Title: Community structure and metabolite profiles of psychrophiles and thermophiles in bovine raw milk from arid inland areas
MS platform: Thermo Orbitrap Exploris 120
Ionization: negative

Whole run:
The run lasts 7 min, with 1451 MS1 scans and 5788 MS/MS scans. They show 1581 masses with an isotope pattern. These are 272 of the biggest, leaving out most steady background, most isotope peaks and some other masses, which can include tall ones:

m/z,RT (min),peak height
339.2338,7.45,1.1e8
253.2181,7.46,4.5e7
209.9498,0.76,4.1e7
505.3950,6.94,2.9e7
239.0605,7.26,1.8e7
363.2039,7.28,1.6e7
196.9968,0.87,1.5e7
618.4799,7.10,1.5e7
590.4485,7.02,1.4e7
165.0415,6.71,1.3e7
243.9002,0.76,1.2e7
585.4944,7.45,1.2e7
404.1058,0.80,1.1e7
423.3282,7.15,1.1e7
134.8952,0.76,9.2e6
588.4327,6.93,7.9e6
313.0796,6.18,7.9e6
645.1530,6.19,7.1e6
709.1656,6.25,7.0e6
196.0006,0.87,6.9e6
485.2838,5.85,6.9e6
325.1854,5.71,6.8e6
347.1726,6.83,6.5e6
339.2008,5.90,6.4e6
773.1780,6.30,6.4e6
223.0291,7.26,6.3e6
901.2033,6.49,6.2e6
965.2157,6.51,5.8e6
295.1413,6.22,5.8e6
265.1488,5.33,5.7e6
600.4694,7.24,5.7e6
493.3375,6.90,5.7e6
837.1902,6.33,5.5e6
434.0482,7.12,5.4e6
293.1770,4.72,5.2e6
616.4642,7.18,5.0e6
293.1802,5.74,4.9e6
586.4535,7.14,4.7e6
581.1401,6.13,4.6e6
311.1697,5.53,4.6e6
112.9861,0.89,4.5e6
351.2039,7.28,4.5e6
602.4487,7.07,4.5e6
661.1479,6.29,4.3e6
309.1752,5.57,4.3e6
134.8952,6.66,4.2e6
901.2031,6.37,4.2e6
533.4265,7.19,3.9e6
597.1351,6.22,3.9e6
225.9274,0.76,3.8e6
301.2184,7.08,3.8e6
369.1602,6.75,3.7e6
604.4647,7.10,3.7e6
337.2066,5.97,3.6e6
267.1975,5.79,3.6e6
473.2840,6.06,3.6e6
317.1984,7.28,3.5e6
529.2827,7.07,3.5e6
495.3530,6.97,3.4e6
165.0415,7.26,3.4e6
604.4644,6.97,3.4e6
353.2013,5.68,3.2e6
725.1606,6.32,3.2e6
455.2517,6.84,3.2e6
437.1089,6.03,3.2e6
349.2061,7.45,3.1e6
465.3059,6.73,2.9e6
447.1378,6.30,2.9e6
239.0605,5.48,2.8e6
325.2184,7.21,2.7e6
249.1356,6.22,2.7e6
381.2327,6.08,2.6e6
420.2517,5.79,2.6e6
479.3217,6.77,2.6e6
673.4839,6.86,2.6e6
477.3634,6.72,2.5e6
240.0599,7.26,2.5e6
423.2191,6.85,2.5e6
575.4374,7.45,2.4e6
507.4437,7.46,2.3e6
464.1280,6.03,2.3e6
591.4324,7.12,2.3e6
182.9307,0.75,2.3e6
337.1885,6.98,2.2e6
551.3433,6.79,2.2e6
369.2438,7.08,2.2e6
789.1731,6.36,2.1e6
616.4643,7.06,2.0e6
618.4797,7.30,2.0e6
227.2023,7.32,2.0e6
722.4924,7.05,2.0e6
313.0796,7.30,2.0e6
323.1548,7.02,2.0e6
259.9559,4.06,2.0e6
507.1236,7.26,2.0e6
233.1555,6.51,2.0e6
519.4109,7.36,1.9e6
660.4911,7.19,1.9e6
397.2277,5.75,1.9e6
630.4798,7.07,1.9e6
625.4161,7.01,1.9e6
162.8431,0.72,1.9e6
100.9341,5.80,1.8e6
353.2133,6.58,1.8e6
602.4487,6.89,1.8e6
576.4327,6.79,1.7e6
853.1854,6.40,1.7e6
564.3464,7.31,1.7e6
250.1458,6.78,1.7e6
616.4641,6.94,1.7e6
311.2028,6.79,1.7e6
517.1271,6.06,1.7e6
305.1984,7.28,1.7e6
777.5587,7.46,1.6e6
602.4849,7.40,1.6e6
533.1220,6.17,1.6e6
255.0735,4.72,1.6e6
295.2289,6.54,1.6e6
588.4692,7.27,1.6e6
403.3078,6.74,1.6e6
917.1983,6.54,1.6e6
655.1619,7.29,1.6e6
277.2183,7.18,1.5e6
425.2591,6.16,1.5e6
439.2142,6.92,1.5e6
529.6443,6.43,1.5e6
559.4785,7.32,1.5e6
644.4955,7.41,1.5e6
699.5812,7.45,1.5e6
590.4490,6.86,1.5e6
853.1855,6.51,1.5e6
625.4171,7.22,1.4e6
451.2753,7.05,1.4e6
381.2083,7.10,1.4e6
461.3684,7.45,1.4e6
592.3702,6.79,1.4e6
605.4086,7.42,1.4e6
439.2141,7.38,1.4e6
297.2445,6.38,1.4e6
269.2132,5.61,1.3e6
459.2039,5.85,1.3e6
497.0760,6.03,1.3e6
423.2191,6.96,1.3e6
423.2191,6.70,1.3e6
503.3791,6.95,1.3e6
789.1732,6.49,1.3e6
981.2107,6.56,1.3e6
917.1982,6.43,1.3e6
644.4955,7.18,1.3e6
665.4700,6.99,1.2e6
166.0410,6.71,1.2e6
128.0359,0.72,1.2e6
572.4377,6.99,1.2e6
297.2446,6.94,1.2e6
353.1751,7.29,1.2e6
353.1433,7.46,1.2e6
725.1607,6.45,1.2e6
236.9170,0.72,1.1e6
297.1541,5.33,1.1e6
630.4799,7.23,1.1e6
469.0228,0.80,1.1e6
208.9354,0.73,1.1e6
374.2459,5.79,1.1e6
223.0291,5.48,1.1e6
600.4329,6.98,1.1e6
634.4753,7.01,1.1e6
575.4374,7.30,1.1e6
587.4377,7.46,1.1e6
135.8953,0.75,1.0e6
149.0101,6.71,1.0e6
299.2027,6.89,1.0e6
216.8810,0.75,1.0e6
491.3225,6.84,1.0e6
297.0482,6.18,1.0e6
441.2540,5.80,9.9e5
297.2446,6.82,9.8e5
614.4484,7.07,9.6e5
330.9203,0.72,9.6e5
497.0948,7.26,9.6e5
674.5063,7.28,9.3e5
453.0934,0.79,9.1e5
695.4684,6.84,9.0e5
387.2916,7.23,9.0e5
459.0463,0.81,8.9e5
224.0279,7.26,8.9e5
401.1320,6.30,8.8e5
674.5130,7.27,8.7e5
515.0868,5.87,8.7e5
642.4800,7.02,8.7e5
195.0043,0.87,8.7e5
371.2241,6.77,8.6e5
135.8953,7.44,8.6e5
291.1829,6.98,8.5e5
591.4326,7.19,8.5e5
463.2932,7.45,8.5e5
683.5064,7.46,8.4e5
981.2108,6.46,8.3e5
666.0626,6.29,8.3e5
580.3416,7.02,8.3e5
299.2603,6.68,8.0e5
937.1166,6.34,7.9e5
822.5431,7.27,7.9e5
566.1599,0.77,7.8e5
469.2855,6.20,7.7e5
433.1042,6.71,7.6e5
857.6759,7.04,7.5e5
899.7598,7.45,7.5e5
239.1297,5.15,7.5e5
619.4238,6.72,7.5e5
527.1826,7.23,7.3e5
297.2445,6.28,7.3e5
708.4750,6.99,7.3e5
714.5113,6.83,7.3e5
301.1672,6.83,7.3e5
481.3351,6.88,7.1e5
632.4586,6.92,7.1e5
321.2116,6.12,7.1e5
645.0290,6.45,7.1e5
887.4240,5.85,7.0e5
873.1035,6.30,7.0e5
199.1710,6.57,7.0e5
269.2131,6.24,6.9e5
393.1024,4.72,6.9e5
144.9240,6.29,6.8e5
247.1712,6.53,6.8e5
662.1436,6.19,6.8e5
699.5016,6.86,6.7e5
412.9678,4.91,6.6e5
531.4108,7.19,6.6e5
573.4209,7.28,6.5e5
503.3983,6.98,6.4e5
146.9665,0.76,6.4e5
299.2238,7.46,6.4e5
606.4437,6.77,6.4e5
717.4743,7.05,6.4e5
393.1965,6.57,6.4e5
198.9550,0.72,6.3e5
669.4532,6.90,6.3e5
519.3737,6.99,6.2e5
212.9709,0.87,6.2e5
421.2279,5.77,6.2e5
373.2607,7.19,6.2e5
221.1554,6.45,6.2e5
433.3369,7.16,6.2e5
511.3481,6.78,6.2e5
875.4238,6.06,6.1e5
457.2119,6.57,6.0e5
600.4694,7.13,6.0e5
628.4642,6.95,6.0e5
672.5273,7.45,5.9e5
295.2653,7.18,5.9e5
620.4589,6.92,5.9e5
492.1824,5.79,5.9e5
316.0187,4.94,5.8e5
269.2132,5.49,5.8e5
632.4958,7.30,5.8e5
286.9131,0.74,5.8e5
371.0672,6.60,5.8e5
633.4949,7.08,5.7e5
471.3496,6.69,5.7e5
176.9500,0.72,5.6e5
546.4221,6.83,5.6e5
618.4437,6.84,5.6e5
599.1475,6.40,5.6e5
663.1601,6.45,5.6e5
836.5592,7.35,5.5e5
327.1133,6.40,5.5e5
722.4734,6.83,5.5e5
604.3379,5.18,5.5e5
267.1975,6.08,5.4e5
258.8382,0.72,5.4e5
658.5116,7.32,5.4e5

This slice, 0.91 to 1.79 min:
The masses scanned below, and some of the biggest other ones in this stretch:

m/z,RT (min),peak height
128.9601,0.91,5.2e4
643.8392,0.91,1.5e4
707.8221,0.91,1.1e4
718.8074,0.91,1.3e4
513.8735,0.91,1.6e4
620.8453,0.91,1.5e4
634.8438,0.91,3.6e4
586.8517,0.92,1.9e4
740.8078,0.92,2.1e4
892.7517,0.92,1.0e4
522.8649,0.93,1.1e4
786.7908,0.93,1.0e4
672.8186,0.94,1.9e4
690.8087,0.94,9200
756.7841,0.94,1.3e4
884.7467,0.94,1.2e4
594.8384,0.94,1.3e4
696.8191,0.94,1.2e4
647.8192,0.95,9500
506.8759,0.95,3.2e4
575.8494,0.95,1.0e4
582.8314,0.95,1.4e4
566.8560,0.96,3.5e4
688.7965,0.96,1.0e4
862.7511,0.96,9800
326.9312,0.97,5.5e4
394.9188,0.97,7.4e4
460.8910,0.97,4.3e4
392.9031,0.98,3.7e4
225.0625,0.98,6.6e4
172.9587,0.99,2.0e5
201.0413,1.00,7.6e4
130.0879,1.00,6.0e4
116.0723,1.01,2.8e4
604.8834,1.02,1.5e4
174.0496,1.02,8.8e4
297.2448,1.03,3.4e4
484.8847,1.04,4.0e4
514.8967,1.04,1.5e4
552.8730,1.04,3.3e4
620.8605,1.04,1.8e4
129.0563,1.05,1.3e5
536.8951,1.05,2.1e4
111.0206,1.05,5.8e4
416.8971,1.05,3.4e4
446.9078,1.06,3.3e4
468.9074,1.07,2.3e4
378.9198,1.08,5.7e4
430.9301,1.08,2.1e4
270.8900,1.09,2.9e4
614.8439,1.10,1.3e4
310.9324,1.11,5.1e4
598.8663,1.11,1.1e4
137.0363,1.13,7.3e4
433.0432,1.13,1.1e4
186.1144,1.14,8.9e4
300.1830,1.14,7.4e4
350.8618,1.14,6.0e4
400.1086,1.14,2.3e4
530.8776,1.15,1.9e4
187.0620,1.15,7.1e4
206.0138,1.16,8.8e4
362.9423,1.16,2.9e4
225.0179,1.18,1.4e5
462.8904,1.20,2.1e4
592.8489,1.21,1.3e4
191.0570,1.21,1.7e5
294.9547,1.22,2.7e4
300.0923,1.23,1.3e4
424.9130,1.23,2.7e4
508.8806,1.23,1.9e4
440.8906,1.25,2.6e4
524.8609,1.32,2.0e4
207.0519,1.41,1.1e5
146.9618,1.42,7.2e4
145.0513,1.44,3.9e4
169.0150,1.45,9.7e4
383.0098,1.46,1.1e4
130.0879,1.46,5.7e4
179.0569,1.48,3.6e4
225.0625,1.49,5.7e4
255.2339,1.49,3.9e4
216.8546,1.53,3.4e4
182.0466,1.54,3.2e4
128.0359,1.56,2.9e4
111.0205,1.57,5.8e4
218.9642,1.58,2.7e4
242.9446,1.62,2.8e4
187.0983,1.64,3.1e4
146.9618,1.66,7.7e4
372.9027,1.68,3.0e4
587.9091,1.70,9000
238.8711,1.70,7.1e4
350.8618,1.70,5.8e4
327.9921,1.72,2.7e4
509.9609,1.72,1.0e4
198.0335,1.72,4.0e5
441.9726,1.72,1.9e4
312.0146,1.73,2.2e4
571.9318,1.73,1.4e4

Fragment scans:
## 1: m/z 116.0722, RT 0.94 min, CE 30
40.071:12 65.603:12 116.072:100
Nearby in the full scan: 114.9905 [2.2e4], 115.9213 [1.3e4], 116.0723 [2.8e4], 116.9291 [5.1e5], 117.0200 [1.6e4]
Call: Ion formula probably C5H10NO2-. This scan alone may not settle the call.

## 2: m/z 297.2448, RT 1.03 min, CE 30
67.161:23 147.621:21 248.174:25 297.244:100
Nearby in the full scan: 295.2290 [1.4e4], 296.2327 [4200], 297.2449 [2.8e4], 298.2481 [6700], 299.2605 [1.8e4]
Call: Ion formula probably C18H33O3-. This scan alone may not settle the call.

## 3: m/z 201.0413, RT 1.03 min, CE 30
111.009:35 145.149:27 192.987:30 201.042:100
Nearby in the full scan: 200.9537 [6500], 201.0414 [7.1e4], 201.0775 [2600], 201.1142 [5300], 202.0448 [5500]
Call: Ion formula probably C8H9O6-.

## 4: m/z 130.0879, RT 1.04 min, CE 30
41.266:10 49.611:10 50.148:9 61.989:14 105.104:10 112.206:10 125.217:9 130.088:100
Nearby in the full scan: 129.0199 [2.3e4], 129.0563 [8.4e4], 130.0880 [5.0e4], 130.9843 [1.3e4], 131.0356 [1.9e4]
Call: The ion is C6H12NO2-. This scan alone may not settle the call.

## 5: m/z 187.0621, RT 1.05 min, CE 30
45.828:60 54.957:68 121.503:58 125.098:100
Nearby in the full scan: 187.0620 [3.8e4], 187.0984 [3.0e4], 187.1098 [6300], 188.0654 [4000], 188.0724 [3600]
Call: The ion is C8H11O5-. This scan alone may not settle the call. Some main peaks are unassigned, so the spectrum may be mixed.

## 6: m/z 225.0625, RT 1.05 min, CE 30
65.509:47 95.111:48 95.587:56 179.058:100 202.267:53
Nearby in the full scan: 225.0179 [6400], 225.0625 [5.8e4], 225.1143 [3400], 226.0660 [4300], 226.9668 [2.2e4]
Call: The ion is C7H13O8-. This scan alone may not settle the call. Some main peaks are unassigned, so the spectrum may be mixed.

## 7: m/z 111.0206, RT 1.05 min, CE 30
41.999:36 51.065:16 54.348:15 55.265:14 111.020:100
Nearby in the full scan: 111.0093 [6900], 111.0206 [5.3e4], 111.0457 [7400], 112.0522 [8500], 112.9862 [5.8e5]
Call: Likely formula C4H4N2O2 ([M-H]-, ion C4H3N2O2-).

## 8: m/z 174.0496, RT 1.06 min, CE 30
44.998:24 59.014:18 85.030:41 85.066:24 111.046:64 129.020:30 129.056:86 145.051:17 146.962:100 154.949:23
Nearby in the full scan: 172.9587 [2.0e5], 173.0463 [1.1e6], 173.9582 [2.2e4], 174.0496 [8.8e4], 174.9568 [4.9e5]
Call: Likely formula C7H10O5 ([M-H]-, ion C7H9O5-). The selected precursor is its M+1 isotope peak. Confidence 0.89.

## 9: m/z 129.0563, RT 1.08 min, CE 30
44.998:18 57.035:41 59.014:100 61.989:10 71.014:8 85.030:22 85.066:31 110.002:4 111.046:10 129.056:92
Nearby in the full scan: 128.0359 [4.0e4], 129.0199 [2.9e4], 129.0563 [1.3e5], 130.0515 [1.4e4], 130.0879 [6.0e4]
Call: The ion is C6H9O3-. Confidence 1.00.
Assigned peaks: 129.056 C6H9O3- precursor | 111.046 C6H7O2- loss of H2O | 85.066 C5H9O- loss of CO2 | 85.030 C4H5O2- loss of C2H4O | 71.014 C3H3O2- loss of C3H6O | 59.014 C2H3O2- loss of C4H6O | 57.035 C3H5O- loss of C3H4O2 | 44.998 CHO2- loss of C5H8O

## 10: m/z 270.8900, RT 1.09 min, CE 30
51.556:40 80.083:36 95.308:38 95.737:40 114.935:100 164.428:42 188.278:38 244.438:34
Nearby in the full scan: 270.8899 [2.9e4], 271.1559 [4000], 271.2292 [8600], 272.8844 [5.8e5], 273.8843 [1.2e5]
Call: Likely inorganic or metal-containing ion. This scan alone may not settle the call. Confidence 0.78.

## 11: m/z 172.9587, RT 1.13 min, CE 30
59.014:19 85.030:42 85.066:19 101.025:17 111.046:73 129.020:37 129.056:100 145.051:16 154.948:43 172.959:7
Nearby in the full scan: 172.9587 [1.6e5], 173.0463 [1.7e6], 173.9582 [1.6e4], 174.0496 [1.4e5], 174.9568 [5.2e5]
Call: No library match. No formula scored well. Neutral losses: H2O to 154.948. The spectrum may be mixed.

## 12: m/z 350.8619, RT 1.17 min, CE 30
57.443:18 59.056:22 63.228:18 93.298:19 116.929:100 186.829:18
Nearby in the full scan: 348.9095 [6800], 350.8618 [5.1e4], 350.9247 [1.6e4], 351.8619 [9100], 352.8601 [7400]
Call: Likely inorganic or metal-containing ion. This scan alone may not settle the call. Confidence 0.78.

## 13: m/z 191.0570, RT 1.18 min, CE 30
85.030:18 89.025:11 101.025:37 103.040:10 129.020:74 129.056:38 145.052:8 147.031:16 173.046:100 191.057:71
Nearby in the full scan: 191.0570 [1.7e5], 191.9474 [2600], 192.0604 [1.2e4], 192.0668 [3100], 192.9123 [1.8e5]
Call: The ion is C7H11O6-. Confidence 1.00.
Assigned peaks: 191.057 C7H11O6- precursor | 173.046 C7H9O5- loss of H2O | 147.031 C5H7O5- loss of C2H4O | 145.052 C6H9O4- loss of CH2O2 | 129.056 C6H9O3- loss of CH2O3 | 129.020 C5H5O4- loss of C2H6O2 | 103.040 C4H7O3- loss of C3H4O3 | 101.025 C4H5O3- loss of C3H6O3 | 89.025 C3H5O3- loss of C4H6O3 | 85.030 C4H5O2- loss of C3H6O4

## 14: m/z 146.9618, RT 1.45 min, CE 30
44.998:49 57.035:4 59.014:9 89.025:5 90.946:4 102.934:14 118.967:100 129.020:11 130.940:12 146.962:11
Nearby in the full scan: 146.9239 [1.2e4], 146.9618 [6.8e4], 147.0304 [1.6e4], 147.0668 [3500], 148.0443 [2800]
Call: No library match. No formula scored well. Neutral losses: CO to 118.967.

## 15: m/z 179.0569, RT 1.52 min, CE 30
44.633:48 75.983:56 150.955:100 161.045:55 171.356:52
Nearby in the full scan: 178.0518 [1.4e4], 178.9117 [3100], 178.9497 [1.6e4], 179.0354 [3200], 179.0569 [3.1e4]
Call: Ion formula probably C6H11O6-. Some main peaks are unassigned, so the spectrum may be mixed.

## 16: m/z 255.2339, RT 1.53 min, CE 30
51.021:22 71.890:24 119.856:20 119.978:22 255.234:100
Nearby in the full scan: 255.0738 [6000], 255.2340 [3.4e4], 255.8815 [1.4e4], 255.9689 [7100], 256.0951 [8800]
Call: Ion formula probably C16H31O2-.

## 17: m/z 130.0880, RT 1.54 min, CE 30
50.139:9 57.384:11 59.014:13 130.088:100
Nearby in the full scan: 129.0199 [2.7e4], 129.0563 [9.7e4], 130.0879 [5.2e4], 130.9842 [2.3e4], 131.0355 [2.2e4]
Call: The ion is C6H12NO2-. This scan alone may not settle the call.

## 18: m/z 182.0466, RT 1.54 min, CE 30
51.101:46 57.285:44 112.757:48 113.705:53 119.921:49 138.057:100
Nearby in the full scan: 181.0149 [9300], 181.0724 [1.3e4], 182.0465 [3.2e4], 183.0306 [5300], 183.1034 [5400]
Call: The ion is C8H8NO4-. This scan alone may not settle the call. Some main peaks are unassigned, so the spectrum may be mixed.

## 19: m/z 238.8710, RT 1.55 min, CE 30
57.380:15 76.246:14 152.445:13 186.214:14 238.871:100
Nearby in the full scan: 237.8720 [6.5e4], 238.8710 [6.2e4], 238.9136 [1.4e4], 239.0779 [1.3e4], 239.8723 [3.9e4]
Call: Likely inorganic or metal-containing ion. This scan alone may not settle the call. Confidence 0.78.

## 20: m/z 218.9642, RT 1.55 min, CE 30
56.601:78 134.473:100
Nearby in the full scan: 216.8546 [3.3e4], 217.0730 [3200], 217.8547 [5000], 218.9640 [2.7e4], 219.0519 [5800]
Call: Likely inorganic or metal-containing ion. This scan alone may not settle the call. Confidence 0.78.

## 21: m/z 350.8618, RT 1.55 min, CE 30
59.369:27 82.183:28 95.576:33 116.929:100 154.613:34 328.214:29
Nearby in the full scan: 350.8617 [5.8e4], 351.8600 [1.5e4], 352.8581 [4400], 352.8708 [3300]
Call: Likely inorganic or metal-containing ion. This scan alone may not settle the call. Confidence 0.78.

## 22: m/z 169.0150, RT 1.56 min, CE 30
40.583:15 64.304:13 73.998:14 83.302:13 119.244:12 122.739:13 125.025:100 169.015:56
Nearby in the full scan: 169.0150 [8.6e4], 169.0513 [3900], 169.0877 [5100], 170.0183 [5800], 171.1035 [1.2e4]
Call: The ion is C7H5O5-. This scan alone may not settle the call. Confidence 0.98.
Assigned peaks: 169.015 C7H5O5- precursor | 125.025 C6H5O3- loss of CO2

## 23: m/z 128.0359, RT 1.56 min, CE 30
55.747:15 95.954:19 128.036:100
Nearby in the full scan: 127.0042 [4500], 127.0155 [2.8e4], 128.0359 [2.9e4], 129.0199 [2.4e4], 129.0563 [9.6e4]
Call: The ion is C5H6NO3-. This scan alone may not settle the call.

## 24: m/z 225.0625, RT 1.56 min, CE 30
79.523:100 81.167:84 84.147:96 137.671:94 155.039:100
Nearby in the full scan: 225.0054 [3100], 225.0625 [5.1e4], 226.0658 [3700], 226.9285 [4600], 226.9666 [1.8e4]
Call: Ion formula probably C7H13O8-. Another ion of the same compound would help confirm this. Some main peaks are unassigned, so the spectrum may be mixed.

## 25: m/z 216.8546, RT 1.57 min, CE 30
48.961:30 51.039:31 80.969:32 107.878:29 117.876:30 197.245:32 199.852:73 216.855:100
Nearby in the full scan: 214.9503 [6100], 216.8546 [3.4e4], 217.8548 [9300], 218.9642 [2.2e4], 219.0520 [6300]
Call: Likely inorganic or metal-containing ion. Confidence 0.65.

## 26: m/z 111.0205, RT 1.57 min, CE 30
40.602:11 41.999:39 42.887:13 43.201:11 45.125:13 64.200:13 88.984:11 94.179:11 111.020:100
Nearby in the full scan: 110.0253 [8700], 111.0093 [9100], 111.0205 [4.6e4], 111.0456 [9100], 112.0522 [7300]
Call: The ion is C4H3N2O2-. This scan alone may not settle the call.

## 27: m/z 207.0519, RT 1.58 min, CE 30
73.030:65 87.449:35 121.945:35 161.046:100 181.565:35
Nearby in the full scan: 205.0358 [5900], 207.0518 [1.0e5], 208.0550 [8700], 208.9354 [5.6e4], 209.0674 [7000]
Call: The ion is C7H11O7-. Confidence 1.00.
Assigned peaks: 161.046 C6H9O5- loss of CH2O2 | 73.030 C3H5O2- loss of C4H6O5

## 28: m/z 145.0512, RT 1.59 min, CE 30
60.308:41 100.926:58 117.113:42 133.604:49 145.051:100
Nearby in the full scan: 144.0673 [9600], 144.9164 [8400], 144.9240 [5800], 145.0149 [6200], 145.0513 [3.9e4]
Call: The ion is C6H9O4-. This scan alone may not settle the call. Some main peaks are unassigned, so the spectrum may be mixed.

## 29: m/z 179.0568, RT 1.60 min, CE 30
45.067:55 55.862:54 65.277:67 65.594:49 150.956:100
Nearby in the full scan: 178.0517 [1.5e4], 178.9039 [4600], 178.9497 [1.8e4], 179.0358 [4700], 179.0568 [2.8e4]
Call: Ion formula probably C6H11O6-. This scan alone may not settle the call. Some main peaks are unassigned, so the spectrum may be mixed. The spectrum may be mixed.

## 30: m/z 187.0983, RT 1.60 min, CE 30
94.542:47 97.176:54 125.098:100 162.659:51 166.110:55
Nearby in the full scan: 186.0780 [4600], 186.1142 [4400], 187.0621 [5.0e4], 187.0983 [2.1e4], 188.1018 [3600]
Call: The ion is C9H15O4-. This scan alone may not settle the call. Some main peaks are unassigned, so the spectrum may be mixed. The spectrum may be mixed.

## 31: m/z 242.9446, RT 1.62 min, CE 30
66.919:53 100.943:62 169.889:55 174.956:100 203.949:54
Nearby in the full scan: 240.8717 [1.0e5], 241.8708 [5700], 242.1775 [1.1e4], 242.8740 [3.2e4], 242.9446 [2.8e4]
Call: Likely inorganic or metal-containing ion. Confidence 0.65. The spectrum may be mixed.

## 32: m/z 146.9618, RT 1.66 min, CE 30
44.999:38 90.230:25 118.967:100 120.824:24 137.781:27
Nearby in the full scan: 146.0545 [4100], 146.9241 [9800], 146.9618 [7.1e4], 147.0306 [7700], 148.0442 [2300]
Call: Likely inorganic or metal-containing ion. This scan alone may not settle the call. Confidence 0.72.

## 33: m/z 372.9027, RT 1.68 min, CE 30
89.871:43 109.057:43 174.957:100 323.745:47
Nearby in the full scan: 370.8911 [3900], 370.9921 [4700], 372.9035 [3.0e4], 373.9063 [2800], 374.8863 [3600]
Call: Likely inorganic or metal-containing ion. Confidence 0.65.

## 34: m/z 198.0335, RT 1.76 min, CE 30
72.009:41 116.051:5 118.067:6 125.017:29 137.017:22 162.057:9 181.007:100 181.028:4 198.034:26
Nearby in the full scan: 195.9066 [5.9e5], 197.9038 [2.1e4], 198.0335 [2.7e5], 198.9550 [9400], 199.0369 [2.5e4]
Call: The ion is C9H9ClNO2-. Confidence 1.00. Class: Carboxylic acids and derivatives.
Assigned peaks: 198.034 C9H9ClNO2- precursor | 181.007 C9H6ClO2- loss of NH3 | 162.057 C9H8NO2- loss of HCl | 137.017 C8H6Cl- loss of CH3NO2 | 125.017 C7H6Cl- loss of C2H3NO2 | 118.067 C8H8N- loss of CHClO2 | 116.051 C8H6N- loss of CH3ClO2 | 72.009 C2H2NO2- loss of C7H7Cl

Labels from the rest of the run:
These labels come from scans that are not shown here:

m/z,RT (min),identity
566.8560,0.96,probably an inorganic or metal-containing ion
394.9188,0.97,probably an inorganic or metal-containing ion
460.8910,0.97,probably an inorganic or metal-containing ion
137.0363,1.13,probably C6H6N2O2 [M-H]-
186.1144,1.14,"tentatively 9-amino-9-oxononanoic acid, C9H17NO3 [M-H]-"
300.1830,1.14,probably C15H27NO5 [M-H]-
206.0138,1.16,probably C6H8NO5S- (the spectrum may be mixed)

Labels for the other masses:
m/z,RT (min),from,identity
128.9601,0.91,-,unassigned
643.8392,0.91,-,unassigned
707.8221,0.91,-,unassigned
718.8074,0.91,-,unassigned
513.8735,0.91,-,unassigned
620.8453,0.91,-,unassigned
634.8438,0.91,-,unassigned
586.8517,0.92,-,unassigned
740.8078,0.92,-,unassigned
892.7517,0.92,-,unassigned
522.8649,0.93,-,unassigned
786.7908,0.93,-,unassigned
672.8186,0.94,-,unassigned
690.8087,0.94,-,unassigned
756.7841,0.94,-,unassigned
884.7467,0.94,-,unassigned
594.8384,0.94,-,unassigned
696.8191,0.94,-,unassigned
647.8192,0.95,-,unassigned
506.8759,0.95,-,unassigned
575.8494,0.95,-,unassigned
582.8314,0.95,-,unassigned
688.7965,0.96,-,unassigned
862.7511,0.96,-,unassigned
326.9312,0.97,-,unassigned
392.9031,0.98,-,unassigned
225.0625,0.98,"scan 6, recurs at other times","probably C7H13O8- (the spectrum may be mixed) (perhaps background, or a peak's tail)"
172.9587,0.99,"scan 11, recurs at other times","unassigned (perhaps background, or a peak's tail)"
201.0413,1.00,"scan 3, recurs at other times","tentatively C8H9O6- (perhaps background, or a peak's tail)"
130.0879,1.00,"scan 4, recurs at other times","probably C6H12NO2- (perhaps background, or a peak's tail)"
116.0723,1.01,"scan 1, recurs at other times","tentatively C5H10NO2- (perhaps background, or a peak's tail)"
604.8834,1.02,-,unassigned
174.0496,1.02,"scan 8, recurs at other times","perhaps an isotope peak of C7H9O5- (perhaps background, or a peak's tail)"
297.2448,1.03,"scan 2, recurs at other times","tentatively C18H33O3- (perhaps background, or a peak's tail)"
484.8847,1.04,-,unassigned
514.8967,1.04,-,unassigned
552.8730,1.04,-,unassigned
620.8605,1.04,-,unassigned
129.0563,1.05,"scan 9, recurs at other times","C6H9O3- (perhaps background, or a peak's tail)"
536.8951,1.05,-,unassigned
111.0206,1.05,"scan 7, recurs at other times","probably C4H4N2O2 [M-H]- (perhaps background, or a peak's tail)"
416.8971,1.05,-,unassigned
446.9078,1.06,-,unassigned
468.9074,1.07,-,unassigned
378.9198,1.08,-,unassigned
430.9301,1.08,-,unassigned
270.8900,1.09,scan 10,probably an inorganic or metal-containing ion
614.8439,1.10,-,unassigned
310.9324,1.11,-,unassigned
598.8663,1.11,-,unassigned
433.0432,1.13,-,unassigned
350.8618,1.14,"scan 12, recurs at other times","probably an inorganic or metal-containing ion (perhaps background, or a peak's tail)"
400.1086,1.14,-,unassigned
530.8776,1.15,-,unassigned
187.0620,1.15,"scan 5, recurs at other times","probably C8H11O5- (the spectrum may be mixed) (perhaps background, or a peak's tail)"
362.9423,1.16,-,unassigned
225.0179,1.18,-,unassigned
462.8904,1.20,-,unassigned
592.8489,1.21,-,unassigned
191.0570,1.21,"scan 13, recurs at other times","C7H11O6- (perhaps background, or a peak's tail)"
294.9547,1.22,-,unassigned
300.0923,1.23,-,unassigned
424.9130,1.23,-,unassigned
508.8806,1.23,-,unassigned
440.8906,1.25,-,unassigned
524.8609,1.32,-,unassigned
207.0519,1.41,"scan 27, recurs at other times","C7H11O7- (perhaps background, or a peak's tail)"
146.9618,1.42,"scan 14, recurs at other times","unassigned (perhaps background, or a peak's tail)"
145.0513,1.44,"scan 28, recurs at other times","probably C6H9O4- (the spectrum may be mixed) (perhaps background, or a peak's tail)"
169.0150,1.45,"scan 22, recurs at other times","probably C7H5O5- (perhaps background, or a peak's tail)"
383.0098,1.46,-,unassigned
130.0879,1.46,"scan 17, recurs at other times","probably C6H12NO2- (perhaps background, or a peak's tail)"
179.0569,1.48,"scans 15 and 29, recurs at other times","tentatively C6H11O6- (the spectrum may be mixed) (perhaps background, or a peak's tail)"
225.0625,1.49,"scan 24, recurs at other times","tentatively C7H13O8- (the spectrum may be mixed) (perhaps background, or a peak's tail)"
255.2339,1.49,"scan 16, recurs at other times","tentatively C16H31O2- (perhaps background, or a peak's tail)"
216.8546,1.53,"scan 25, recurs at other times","probably an inorganic or metal-containing ion (perhaps background, or a peak's tail)"
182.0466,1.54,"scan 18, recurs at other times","probably C8H8NO4- (the spectrum may be mixed) (perhaps background, or a peak's tail)"
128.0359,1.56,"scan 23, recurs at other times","probably C5H6NO3- (perhaps background, or a peak's tail)"
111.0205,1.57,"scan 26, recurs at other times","probably C4H3N2O2- (perhaps background, or a peak's tail)"
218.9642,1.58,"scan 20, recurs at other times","probably an inorganic or metal-containing ion (perhaps background, or a peak's tail)"
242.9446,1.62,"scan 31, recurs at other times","probably an inorganic or metal-containing ion (perhaps background, or a peak's tail)"
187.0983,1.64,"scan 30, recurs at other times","probably C9H15O4- (the spectrum may be mixed) (perhaps background, or a peak's tail)"
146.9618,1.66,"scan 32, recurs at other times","probably an inorganic or metal-containing ion (perhaps background, or a peak's tail)"
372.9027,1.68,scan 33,probably an inorganic or metal-containing ion
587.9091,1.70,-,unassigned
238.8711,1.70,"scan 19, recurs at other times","probably an inorganic or metal-containing ion (perhaps background, or a peak's tail)"
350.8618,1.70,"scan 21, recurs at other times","probably an inorganic or metal-containing ion (perhaps background, or a peak's tail)"
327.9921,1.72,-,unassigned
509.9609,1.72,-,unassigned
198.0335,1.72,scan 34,C9H9ClNO2-
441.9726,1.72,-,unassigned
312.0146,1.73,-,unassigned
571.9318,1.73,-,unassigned